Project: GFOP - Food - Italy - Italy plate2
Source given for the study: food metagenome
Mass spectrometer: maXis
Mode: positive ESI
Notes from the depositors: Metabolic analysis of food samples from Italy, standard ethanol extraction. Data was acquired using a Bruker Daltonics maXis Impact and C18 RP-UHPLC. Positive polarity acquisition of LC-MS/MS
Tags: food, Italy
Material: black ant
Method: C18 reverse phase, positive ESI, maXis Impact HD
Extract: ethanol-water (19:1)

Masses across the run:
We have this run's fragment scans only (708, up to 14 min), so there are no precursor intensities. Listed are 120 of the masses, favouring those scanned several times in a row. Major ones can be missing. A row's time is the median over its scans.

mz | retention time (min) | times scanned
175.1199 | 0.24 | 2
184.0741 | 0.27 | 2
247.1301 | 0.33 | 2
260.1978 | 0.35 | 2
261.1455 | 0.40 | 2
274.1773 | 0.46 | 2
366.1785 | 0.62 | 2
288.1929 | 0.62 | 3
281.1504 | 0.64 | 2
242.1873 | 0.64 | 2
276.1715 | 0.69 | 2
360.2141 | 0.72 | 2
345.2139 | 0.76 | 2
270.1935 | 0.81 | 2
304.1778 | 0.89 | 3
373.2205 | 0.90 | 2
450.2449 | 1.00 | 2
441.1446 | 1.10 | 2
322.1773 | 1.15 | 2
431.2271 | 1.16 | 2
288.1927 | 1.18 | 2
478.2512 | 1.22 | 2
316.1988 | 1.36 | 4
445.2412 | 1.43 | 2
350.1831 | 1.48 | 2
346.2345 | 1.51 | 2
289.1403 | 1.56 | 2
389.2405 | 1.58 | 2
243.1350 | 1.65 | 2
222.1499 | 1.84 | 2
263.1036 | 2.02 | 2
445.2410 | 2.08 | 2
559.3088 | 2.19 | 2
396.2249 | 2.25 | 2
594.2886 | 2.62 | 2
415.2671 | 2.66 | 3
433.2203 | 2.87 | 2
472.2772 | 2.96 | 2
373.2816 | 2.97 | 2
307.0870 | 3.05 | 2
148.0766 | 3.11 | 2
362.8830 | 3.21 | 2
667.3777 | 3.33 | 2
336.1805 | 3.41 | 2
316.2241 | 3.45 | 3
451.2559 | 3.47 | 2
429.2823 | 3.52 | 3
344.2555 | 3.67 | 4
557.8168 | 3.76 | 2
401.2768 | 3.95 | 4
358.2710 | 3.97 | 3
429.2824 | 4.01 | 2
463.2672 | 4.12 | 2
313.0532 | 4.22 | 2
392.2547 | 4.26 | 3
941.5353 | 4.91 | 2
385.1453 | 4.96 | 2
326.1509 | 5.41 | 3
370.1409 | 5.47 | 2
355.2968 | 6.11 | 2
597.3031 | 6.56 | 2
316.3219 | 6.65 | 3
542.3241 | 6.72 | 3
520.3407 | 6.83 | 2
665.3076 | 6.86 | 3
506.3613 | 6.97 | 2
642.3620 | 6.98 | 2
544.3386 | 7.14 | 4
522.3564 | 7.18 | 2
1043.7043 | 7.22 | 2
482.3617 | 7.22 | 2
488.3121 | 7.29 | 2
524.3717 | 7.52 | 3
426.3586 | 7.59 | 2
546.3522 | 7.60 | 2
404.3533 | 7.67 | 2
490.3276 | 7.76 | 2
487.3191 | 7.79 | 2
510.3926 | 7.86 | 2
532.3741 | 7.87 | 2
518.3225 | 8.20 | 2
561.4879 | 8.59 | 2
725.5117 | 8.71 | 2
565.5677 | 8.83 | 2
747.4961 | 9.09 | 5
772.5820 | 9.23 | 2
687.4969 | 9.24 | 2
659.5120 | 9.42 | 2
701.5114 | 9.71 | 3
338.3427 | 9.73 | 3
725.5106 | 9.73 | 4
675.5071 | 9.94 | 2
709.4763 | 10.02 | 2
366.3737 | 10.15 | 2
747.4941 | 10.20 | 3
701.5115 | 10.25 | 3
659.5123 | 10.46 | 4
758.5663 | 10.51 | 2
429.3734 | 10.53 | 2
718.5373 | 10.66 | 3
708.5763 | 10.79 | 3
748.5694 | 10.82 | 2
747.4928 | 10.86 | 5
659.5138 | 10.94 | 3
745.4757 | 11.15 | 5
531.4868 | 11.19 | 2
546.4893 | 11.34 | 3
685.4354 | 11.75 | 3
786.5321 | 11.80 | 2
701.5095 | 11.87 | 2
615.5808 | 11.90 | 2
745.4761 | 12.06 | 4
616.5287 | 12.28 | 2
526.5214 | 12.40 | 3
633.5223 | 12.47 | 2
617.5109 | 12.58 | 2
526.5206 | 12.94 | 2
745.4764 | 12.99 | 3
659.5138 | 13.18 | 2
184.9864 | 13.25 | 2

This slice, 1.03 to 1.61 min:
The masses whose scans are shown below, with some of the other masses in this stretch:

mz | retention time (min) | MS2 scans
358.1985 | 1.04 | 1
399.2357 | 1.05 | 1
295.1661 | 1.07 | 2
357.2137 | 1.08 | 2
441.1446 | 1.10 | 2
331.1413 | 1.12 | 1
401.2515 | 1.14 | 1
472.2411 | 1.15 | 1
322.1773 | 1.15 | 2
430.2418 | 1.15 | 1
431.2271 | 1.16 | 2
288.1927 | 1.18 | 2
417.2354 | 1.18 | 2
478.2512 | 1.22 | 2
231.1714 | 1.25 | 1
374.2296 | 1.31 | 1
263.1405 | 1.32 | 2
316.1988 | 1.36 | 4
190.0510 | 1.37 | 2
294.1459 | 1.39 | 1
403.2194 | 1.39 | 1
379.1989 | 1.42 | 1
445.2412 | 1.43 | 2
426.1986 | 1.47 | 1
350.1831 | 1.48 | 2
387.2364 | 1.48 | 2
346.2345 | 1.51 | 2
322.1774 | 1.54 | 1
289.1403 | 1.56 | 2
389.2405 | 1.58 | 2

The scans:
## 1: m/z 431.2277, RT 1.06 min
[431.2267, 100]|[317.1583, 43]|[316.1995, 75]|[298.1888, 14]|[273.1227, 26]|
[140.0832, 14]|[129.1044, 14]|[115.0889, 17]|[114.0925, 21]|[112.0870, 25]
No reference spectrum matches. Formula: undetermined. Fragments with one fitting formula: 114.0925 C6H12NO+, 112.0870 C5H10N3+.

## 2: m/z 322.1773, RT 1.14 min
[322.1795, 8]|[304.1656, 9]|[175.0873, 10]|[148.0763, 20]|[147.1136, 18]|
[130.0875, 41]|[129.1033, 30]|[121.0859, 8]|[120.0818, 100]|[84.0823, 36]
C16H24N3O4+; most likely C16H23N3O4 as [M+H]+. No structure assigned. Class: Carboxylic acids and derivatives.
Annotated peaks: 84.0823 C5H10N+ | 120.0818 C8H10N+ | 129.1033 C6H13N2O+ | 130.0875 C6H12NO2+ | 147.1136 C6H15N2O2+ | 148.0763 C9H10NO+ | 175.0873 C10H11N2O+ | 322.1795 C16H24N3O4+ (precursor)
Candidates for C16H23N3O4 [M+H]+, with the chance of each: NCCCCC(NC(=O)C(Cc1ccccc1)NC=O)C(=O)O (in silico) (0.17) | other (0.83)

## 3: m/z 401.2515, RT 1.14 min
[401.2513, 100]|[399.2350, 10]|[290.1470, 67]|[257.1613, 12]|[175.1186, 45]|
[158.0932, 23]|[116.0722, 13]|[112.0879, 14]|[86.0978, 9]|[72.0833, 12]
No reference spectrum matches. Formula: undetermined. Fragments with one fitting formula: 158.0932 C6H12N3O2+, 116.0722 C5H10NO2+, 86.0978 C5H12N+.

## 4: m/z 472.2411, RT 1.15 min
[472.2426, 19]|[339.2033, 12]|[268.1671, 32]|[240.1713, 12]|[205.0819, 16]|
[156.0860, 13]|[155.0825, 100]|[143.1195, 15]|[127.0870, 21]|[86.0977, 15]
C20H34N5O8+; most likely C20H33N5O8 as [M+H]+. No structure assigned. Class: Polypeptides.
Annotated peaks: 86.0977 C5H12N+ | 127.0870 C6H11N2O+ | 143.1195 C7H15N2O+ | 155.0825 C7H11N2O2+ | 240.1713 C12H22N3O2+ | 268.1671 C13H22N3O3+ | 339.2033 C15H31O8+ | 472.2426 C20H34N5O8+ (precursor)

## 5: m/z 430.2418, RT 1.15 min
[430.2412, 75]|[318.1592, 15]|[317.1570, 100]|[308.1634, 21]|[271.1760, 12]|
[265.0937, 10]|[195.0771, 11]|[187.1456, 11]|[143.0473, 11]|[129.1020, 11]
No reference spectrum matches. Formula: undetermined.

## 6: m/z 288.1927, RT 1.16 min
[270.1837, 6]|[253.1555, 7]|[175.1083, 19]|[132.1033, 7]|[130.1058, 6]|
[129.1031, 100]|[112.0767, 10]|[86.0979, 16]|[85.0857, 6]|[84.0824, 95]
C13H26N3O4+; most likely C13H25N3O4 as [M+H]+. No structure assigned. Class: Carboxylic acids and derivatives.
Annotated peaks: 86.0979 C5H12N+ | 112.0767 C6H10NO+ | 129.1031 C6H13N2O+ | 132.1033 C6H14NO2+ | 175.1083 C7H15N2O3+ | 253.1555 C13H21N2O3+ | 270.1837 C13H24N3O3+
Candidates for C13H25N3O4 [M+H]+, with the chance of each: CC(C)CC(NC(=O)C(CCCCN)NC=O)C(=O)O (in silico) (0.08) | [(2S)-2-formamidohexanoyl] (2S)-2,6-diaminohexanoate, CCCCC(NC=O)C(=O)OC(=O)C(N)CCCCN (0.04) | CCC(C)C(NC(=O)C(CCCCN)NC=O)C(=O)O (in silico) (0.04) | other (0.84)

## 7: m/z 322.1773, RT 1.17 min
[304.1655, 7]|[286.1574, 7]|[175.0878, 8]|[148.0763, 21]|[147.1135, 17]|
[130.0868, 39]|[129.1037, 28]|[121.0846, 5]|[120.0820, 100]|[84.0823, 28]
C16H24N3O4+; most likely C16H23N3O4 as [M+H]+. No structure assigned.
Annotated peaks: 84.0823 C5H10N+ | 120.0820 C8H10N+ | 129.1037 C6H13N2O+ | 130.0868 C6H12NO2+ | 147.1135 C6H15N2O2+ | 148.0763 C9H10NO+ | 175.0878 C10H11N2O+ | 286.1574 C16H20N3O2+
Candidates for C16H23N3O4 [M+H]+, with the chance of each: NCCCCC(NC(=O)C(Cc1ccccc1)NC=O)C(=O)O (in silico) (0.17) | other (0.83)

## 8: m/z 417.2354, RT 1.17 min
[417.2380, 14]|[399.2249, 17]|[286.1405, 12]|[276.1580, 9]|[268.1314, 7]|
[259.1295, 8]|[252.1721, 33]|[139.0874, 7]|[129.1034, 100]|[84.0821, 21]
C18H33N4O7+; most likely C18H32N4O7 as [M+H]+. No structure assigned.
Annotated peaks: 84.0821 C5H10N+ | 129.1034 C6H13N2O+ | 139.0874 C7H11N2O+ | 252.1721 C13H22N3O2+ | 259.1295 C11H19N2O5+ | 268.1314 C12H18N3O4+ | 276.1580 C11H22N3O5+ | 286.1405 C12H20N3O5+ | 399.2249 C18H31N4O6+ | 417.2380 C18H33N4O7+ (precursor)
Candidates for C18H32N4O7 [M+H]+, with the chance of each: CC(C)CC(NC=O)C(=O)NC(CCCCN)C(=O)NC(CCC(=O)O)C(=O)O (in silico) (0.08) | CCC(C)C(NC=O)C(=O)NC(CCCCN)C(=O)NC(CCC(=O)O)C(=O)O (in silico) (0.03) | other (0.89)

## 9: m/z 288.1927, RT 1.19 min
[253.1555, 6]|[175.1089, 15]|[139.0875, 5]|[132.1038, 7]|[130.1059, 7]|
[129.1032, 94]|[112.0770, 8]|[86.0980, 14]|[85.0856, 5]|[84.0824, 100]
C13H26N3O4+; most likely C13H25N3O4 as [M+H]+. No structure assigned. Class: Carboxylic acids and derivatives.
Annotated peaks: 84.0824 C5H10N+ | 86.0980 C5H12N+ | 112.0770 C6H10NO+ | 129.1032 C6H13N2O+ | 132.1038 C6H14NO2+ | 139.0875 C7H11N2O+ | 175.1089 C7H15N2O3+ | 253.1555 C13H21N2O3+
Candidates for C13H25N3O4 [M+H]+, with the chance of each: CC(C)CC(NC(=O)C(CCCCN)NC=O)C(=O)O (in silico) (0.08) | [(2S)-2-formamidohexanoyl] (2S)-2,6-diaminohexanoate, CCCCC(NC=O)C(=O)OC(=O)C(N)CCCCN (0.04) | CCC(C)C(NC(=O)C(CCCCN)NC=O)C(=O)O (in silico) (0.04) | other (0.84)

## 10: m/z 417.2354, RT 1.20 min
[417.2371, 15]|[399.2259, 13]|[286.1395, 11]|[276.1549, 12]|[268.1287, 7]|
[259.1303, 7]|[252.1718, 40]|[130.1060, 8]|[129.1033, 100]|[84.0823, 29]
C18H33N4O7+; most likely C18H32N4O7 as [M+H]+. No structure assigned.
Annotated peaks: 84.0823 C5H10N+ | 129.1033 C6H13N2O+ | 252.1718 C13H22N3O2+ | 259.1303 C11H19N2O5+ | 399.2259 C18H31N4O6+ | 417.2371 C18H33N4O7+ (precursor)
Candidates for C18H32N4O7 [M+H]+, with the chance of each: CC(C)CC(NC=O)C(=O)NC(CCCCN)C(=O)NC(CCC(=O)O)C(=O)O (in silico) (0.08) | CCC(C)C(NC=O)C(=O)NC(CCCCN)C(=O)NC(CCC(=O)O)C(=O)O (in silico) (0.03) | other (0.89)

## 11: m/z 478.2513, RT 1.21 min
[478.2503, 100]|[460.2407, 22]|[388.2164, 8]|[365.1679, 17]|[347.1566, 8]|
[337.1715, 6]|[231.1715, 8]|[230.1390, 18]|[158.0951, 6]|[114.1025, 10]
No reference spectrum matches. Formula: undetermined.

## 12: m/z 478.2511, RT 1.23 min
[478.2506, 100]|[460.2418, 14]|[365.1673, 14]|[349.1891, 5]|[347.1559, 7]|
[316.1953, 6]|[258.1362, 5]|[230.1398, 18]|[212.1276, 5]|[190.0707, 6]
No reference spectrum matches. Formula: undetermined. Losses from the precursor: H2O to 460.2418.

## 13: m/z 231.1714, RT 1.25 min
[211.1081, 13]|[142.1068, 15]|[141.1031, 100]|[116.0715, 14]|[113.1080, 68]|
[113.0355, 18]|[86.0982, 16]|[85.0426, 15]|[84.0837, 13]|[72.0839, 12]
Ion formula probably C11H23N2O3+. The call may need more than this one scan.
Annotated peaks: 113.0355 C4H5N2O2+ | 113.1080 C6H13N2+ | 116.0715 C5H10NO2+ | 141.1031 C7H13N2O+

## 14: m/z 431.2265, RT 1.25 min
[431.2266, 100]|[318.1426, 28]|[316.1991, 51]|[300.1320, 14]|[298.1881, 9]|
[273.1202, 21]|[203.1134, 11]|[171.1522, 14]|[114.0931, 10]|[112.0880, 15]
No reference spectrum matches. Formula: undetermined.

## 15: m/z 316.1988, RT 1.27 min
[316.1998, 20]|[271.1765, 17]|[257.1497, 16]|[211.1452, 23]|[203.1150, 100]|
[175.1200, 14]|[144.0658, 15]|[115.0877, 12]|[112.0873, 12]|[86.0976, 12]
The ion is C13H26N5O4+. Class: Carboxylic acids and derivatives.
Annotated peaks: 86.0976 C5H12N+ | 112.0873 C5H10N3+ | 115.0877 C5H11N2O+ | 144.0658 C6H10NO3+ | 175.1200 C6H15N4O2+ | 203.1150 C7H15N4O3+ | 211.1452 C11H19N2O2+ | 257.1497 C10H19N5O3+• | 316.1998 C13H26N5O4+ (precursor)

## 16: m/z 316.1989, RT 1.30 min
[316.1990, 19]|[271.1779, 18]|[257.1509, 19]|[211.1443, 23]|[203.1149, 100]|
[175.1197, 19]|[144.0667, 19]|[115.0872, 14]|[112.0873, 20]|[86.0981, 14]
The ion is C13H26N5O4+.
Annotated peaks: 112.0873 C5H10N3+ | 115.0872 C5H11N2O+ | 144.0667 C6H10NO3+ | 175.1197 C6H15N4O2+ | 203.1149 C7H15N4O3+ | 211.1443 C9H17N5O+• | 257.1509 C12H21N2O4+ | 271.1779 C12H23N4O3+ | 316.1990 C13H26N5O4+ (precursor)

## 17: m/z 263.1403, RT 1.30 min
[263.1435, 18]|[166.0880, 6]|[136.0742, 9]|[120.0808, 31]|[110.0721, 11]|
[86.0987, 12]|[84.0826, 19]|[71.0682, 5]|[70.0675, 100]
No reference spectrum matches. Formula: undetermined. Fragments with one fitting formula: 166.0880 C9H12NO2+, 120.0808 C8H10N+, 110.0721 C5H8N3+.

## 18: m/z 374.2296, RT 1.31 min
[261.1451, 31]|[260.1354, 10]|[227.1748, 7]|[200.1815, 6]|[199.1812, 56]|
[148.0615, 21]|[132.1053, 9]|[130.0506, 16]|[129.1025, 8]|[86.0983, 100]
C17H32N3O6+; most likely C17H31N3O6 as [M+H]+. No structure assigned.
Annotated peaks: 129.1025 C6H13N2O+ | 130.0506 C5H8NO3+ | 148.0615 C5H10NO4+ | 199.1812 C11H23N2O+ | 261.1451 C11H21N2O5+
Candidates for C17H31N3O6 [M+H]+, with the chance of each: Ile-Ile-Glu, CCC(C)C(N)C(=O)NC(C(=O)NC(CCC(=O)O)C(=O)O)C(C)CC (0.06) | Leu-Leu-Glu, CC(C)CC(N)C(=O)NC(CC(C)C)C(=O)NC(CCC(=O)O)C(=O)O (0.06) | Ile-Leu-Glu, CCC(C)C(N)C(=O)NC(CC(C)C)C(=O)NC(CCC(=O)O)C(=O)O (0.05) | other (0.83)

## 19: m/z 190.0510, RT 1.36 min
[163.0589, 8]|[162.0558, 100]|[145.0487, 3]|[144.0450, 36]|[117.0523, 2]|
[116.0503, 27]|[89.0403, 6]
Putatively Kynurenic acid (C10H7NO3, [M+H]+): O=C(O)c1cc(=O)c2ccccc2[nH]1 Alternative with the same formula: 1-oxo-1,2-dihydroisoquinoline-3-carboxylic acid (O=C(O)c1cc2ccccc2c(=O)[nH]1). Compound class: Organoheterocyclic compounds / Quinolines and derivatives.
Annotated peaks: 116.0503 C8H6N+ | 144.0450 C9H6NO+ | 162.0558 C9H8NO2+

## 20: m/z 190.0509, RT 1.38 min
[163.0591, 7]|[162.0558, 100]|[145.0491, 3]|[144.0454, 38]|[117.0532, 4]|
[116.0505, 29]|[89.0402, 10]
Level 2: Kynurenic acid | C10H7NO3 | [M+H]+ | c1cccc2[nH]c(C(=O)O)cc(=O)c12 Alternative with the same formula: 1-oxo-1,2-dihydroisoquinoline-3-carboxylic acid (O=C(O)c1cc2ccccc2c(=O)[nH]1). (Quinolines and derivatives).
Annotated peaks: 89.0402 C7H5+ | 116.0505 C8H6N+ | 144.0454 C9H6NO+ | 162.0558 C9H8NO2+

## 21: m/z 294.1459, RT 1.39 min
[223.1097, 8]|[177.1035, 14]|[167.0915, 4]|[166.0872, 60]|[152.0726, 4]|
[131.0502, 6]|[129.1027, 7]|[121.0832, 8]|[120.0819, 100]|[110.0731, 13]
[M+H]+ of C14H19N3O4; probably Ala-Gly-Phe, CC(N)C(=O)NCC(=O)NC(Cc1ccccc1)C(=O)O or a near isomer. Class: Polypeptides.
Annotated peaks: 120.0819 C8H10N+ | 129.1027 C6H13N2O+ | 131.0502 C9H7O+ | 152.0726 C8H10NO2+ | 166.0872 C9H12NO2+ | 177.1035 C10H13N2O+ | 223.1097 C11H15N2O3+

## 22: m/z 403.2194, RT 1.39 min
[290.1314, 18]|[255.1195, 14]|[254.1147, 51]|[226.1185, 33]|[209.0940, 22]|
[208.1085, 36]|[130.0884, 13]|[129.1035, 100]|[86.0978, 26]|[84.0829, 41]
Ion formula probably C17H31N4O7+.
Annotated peaks: 86.0978 C5H12N+ | 129.1035 C6H13N2O+ | 208.1085 C10H14N3O2+ | 209.0940 C10H13N2O3+ | 254.1147 C11H16N3O4+

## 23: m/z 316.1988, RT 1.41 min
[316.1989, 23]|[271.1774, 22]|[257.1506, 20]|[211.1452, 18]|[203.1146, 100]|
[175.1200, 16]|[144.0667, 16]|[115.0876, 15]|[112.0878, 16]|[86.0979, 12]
The ion is C13H26N5O4+. Class: Carboxylic acids and derivatives.
Annotated peaks: 86.0979 C5H12N+ | 112.0878 C5H10N3+ | 115.0876 C5H11N2O+ | 144.0667 C6H10NO3+ | 175.1200 C6H15N4O2+ | 203.1146 C7H15N4O3+ | 211.1452 C11H19N2O2+ | 257.1506 C12H21N2O4+ | 271.1774 C12H23N4O3+ | 316.1989 C13H26N5O4+ (precursor)

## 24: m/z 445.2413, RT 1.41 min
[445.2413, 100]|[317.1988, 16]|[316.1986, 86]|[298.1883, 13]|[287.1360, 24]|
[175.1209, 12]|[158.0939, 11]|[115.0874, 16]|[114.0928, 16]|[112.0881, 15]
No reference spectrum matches. Formula candidates: C18H33N6O7+, score 0.09. Losses from the precursor: C5H7NO3 to 316.1986. Fragments with one fitting formula: 115.0874 C5H11N2O+, 114.0928 C6H12NO+.

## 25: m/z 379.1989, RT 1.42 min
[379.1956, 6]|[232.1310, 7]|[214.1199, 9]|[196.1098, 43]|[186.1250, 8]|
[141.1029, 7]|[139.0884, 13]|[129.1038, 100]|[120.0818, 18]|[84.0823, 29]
Ion formula probably C18H27N4O5+.
Annotated peaks: 84.0823 C5H10N+ | 120.0818 C8H10N+ | 129.1038 C6H13N2O+ | 139.0884 C7H11N2O+ | 141.1029 C7H13N2O+ | 186.1250 C8H16N3O2+ | 196.1098 C9H14N3O2+ | 214.1199 C9H16N3O3+ | 232.1310 C9H18N3O4+

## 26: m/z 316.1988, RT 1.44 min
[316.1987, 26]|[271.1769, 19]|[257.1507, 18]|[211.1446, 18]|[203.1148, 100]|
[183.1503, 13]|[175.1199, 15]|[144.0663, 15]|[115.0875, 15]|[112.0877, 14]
The ion is C13H26N5O4+. Class: Carboxylic acids and derivatives.
Annotated peaks: 112.0877 C5H10N3+ | 115.0875 C5H11N2O+ | 144.0663 C6H10NO3+ | 175.1199 C6H15N4O2+ | 183.1503 C10H19N2O+ | 203.1148 C7H15N4O3+ | 257.1507 C12H21N2O4+ | 316.1987 C13H26N5O4+ (precursor)

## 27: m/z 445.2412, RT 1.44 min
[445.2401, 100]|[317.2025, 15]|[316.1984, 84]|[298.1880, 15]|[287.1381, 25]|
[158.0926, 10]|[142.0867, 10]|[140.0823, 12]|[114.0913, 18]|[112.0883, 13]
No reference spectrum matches. Formula: undetermined. Losses from the precursor: C5H7NO3 to 316.1984. Fragments with one fitting formula: 140.0823 C6H10N3O+.

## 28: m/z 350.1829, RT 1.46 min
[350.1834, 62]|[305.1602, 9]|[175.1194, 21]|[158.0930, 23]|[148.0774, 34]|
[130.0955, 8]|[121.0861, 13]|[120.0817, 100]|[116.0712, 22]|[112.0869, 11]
C16H24N5O4+; most likely C16H23N5O4 as [M+H]+. No structure assigned. Class: Carboxylic acids and derivatives.
Annotated peaks: 112.0869 C5H10N3+ | 116.0712 C5H10NO2+ | 120.0817 C8H10N+ | 148.0774 C9H10NO+ | 158.0930 C6H12N3O2+ | 175.1194 C6H15N4O2+ | 350.1834 C16H24N5O4+ (precursor)

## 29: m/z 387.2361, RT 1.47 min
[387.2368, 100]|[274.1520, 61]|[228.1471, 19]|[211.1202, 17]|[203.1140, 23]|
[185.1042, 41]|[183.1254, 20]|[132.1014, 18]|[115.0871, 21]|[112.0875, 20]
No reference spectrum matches. Formula: undetermined. Fragments with one fitting formula: 115.0871 C5H11N2O+, 112.0875 C5H10N3+.

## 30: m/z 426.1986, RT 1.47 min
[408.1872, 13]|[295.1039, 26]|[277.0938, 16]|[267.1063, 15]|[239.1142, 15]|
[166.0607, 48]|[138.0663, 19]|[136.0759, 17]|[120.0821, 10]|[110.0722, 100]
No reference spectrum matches. Formula: undetermined. Fragments with one fitting formula: 120.0821 C8H10N+.

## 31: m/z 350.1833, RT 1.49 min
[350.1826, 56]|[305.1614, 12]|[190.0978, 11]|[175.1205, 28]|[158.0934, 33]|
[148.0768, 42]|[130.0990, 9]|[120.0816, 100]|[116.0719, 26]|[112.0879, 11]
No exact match. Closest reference: 2-(2-amino-3-phenylpropanamido)-5-carbamimidamidopentanoic acid, N=C(N)NCCCC(NC(=O)C(N)Cc1ccccc1)C(=O)O ([M+H]+ 322.1874), shifted by +27.9949 (+CO). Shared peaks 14, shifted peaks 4. Ion C16H24N5O4+, neutral C16H23N5O4. The formula is firmer than the structure.
Annotated peaks: 112.0879 C5H10N3+ | 116.0719 C5H10NO2+ | 120.0816 C8H10N+ | 130.0990 C5H12N3O+ | 148.0768 C9H10NO+ | 158.0934 C6H12N3O2+ | 175.1205 C6H15N4O2+ | 350.1826 C16H24N5O4+ (precursor)

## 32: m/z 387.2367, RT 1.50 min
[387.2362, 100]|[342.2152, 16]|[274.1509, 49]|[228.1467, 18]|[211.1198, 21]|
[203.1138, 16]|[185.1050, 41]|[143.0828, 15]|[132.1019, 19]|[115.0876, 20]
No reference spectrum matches. Formula: undetermined. Fragments with one fitting formula: 143.0828 C6H11N2O2+, 115.0876 C5H11N2O+.

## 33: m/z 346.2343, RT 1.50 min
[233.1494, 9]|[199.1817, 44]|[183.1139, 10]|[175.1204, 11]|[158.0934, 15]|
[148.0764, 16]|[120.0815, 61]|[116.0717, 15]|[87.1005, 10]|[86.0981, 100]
C16H32N3O5+; most likely C16H31N3O5 as [M+H]+. No structure assigned.
Annotated peaks: 116.0717 C5H10NO2+ | 120.0815 C8H10N+ | 148.0764 C9H10NO+ | 158.0934 C6H12N3O2+ | 183.1139 C9H15N2O2+ | 199.1817 C11H23N2O+

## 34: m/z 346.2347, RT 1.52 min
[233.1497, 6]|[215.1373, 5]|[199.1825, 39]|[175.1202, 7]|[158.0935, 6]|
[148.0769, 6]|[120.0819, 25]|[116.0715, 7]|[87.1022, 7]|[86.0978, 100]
C16H32N3O5+; most likely C16H31N3O5 as [M+H]+. No structure assigned.
Annotated peaks: 86.0978 C5H12N+ | 116.0715 C5H10NO2+ | 120.0819 C8H10N+ | 148.0769 C9H10NO+ | 158.0935 C6H12N3O2+ | 199.1825 C11H23N2O+

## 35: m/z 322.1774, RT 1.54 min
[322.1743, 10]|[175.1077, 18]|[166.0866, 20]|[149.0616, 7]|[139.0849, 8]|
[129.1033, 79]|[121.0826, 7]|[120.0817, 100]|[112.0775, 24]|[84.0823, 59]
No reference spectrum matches. Formula: undetermined. Fragments with one fitting formula: 129.1033 C6H13N2O+, 120.0817 C8H10N+.

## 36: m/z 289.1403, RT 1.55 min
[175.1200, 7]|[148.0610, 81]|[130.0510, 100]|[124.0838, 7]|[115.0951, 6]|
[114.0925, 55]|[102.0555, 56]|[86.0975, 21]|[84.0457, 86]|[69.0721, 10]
C12H21N2O6+; most likely C12H20N2O6 as [M+H]+. No structure assigned. Class: Carboxylic acids and derivatives.
Annotated peaks: 84.0457 C4H6NO+ | 86.0975 C5H12N+ | 102.0555 C4H8NO2+ | 114.0925 C6H12NO+ | 130.0510 C5H8NO3+ | 148.0610 C5H10NO4+
Candidates for C12H20N2O6 [M+H]+, with the chance of each: CCC(C)C(NC=O)C(=O)NC(CCC(=O)O)C(=O)O (in silico) (0.10) | other (0.90)

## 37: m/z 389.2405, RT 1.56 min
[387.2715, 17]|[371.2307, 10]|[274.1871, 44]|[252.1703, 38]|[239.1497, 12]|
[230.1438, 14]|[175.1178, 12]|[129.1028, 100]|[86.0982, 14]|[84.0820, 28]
C17H33N4O6+; most likely C17H32N4O6 as [M+H]+. No structure assigned.
Annotated peaks: 84.0820 C5H10N+ | 129.1028 C6H13N2O+ | 230.1438 C14H18N2O+• | 239.1497 C10H23O6+ | 371.2307 C17H31N4O5+

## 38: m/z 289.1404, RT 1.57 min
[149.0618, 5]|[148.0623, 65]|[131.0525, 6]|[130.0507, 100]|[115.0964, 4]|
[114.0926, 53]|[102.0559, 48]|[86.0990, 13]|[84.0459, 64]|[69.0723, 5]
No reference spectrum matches. Formula: undetermined. Fragments with one fitting formula: 130.0507 C5H8NO3+, 114.0926 C6H12NO+, 102.0559 C4H8NO2+.

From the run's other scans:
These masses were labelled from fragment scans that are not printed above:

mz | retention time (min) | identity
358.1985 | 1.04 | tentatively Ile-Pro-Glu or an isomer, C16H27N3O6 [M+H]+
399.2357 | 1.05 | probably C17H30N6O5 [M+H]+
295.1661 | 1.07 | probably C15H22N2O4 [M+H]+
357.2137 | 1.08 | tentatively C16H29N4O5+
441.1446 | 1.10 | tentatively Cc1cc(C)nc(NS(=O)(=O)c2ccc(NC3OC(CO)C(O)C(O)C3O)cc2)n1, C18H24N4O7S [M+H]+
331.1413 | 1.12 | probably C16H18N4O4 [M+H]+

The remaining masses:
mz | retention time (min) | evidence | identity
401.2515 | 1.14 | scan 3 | no label
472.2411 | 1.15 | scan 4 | probably C20H33N5O8 [M+H]+
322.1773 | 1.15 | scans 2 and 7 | probably C16H23N3O4 [M+H]+
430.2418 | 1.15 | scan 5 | no label
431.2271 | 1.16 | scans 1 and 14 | no label
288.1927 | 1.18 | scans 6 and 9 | probably C13H25N3O4 [M+H]+
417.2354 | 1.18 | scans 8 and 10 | probably C18H32N4O7 [M+H]+
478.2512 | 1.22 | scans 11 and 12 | no label
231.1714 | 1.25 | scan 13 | tentatively C11H23N2O3+
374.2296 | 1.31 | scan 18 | probably C17H31N3O6 [M+H]+
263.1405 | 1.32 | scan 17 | no label
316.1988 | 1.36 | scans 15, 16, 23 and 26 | C13H26N5O4+
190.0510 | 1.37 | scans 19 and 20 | putatively Kynurenic acid or an isomer, C10H7NO3 [M+H]+
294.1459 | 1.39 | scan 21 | likely Ala-Gly-Phe or an isomer, C14H19N3O4 [M+H]+
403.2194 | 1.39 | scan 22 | tentatively C17H31N4O7+
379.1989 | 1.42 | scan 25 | tentatively C18H27N4O5+
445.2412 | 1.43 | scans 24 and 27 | no label
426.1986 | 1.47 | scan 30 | no label
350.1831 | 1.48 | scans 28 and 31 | probably C16H23N5O4 [M+H]+
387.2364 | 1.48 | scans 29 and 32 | no label
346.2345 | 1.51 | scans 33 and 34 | probably C16H31N3O5 [M+H]+
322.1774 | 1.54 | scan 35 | no label
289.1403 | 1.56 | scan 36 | probably C12H20N2O6 [M+H]+
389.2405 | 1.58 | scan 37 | probably C17H32N4O6 [M+H]+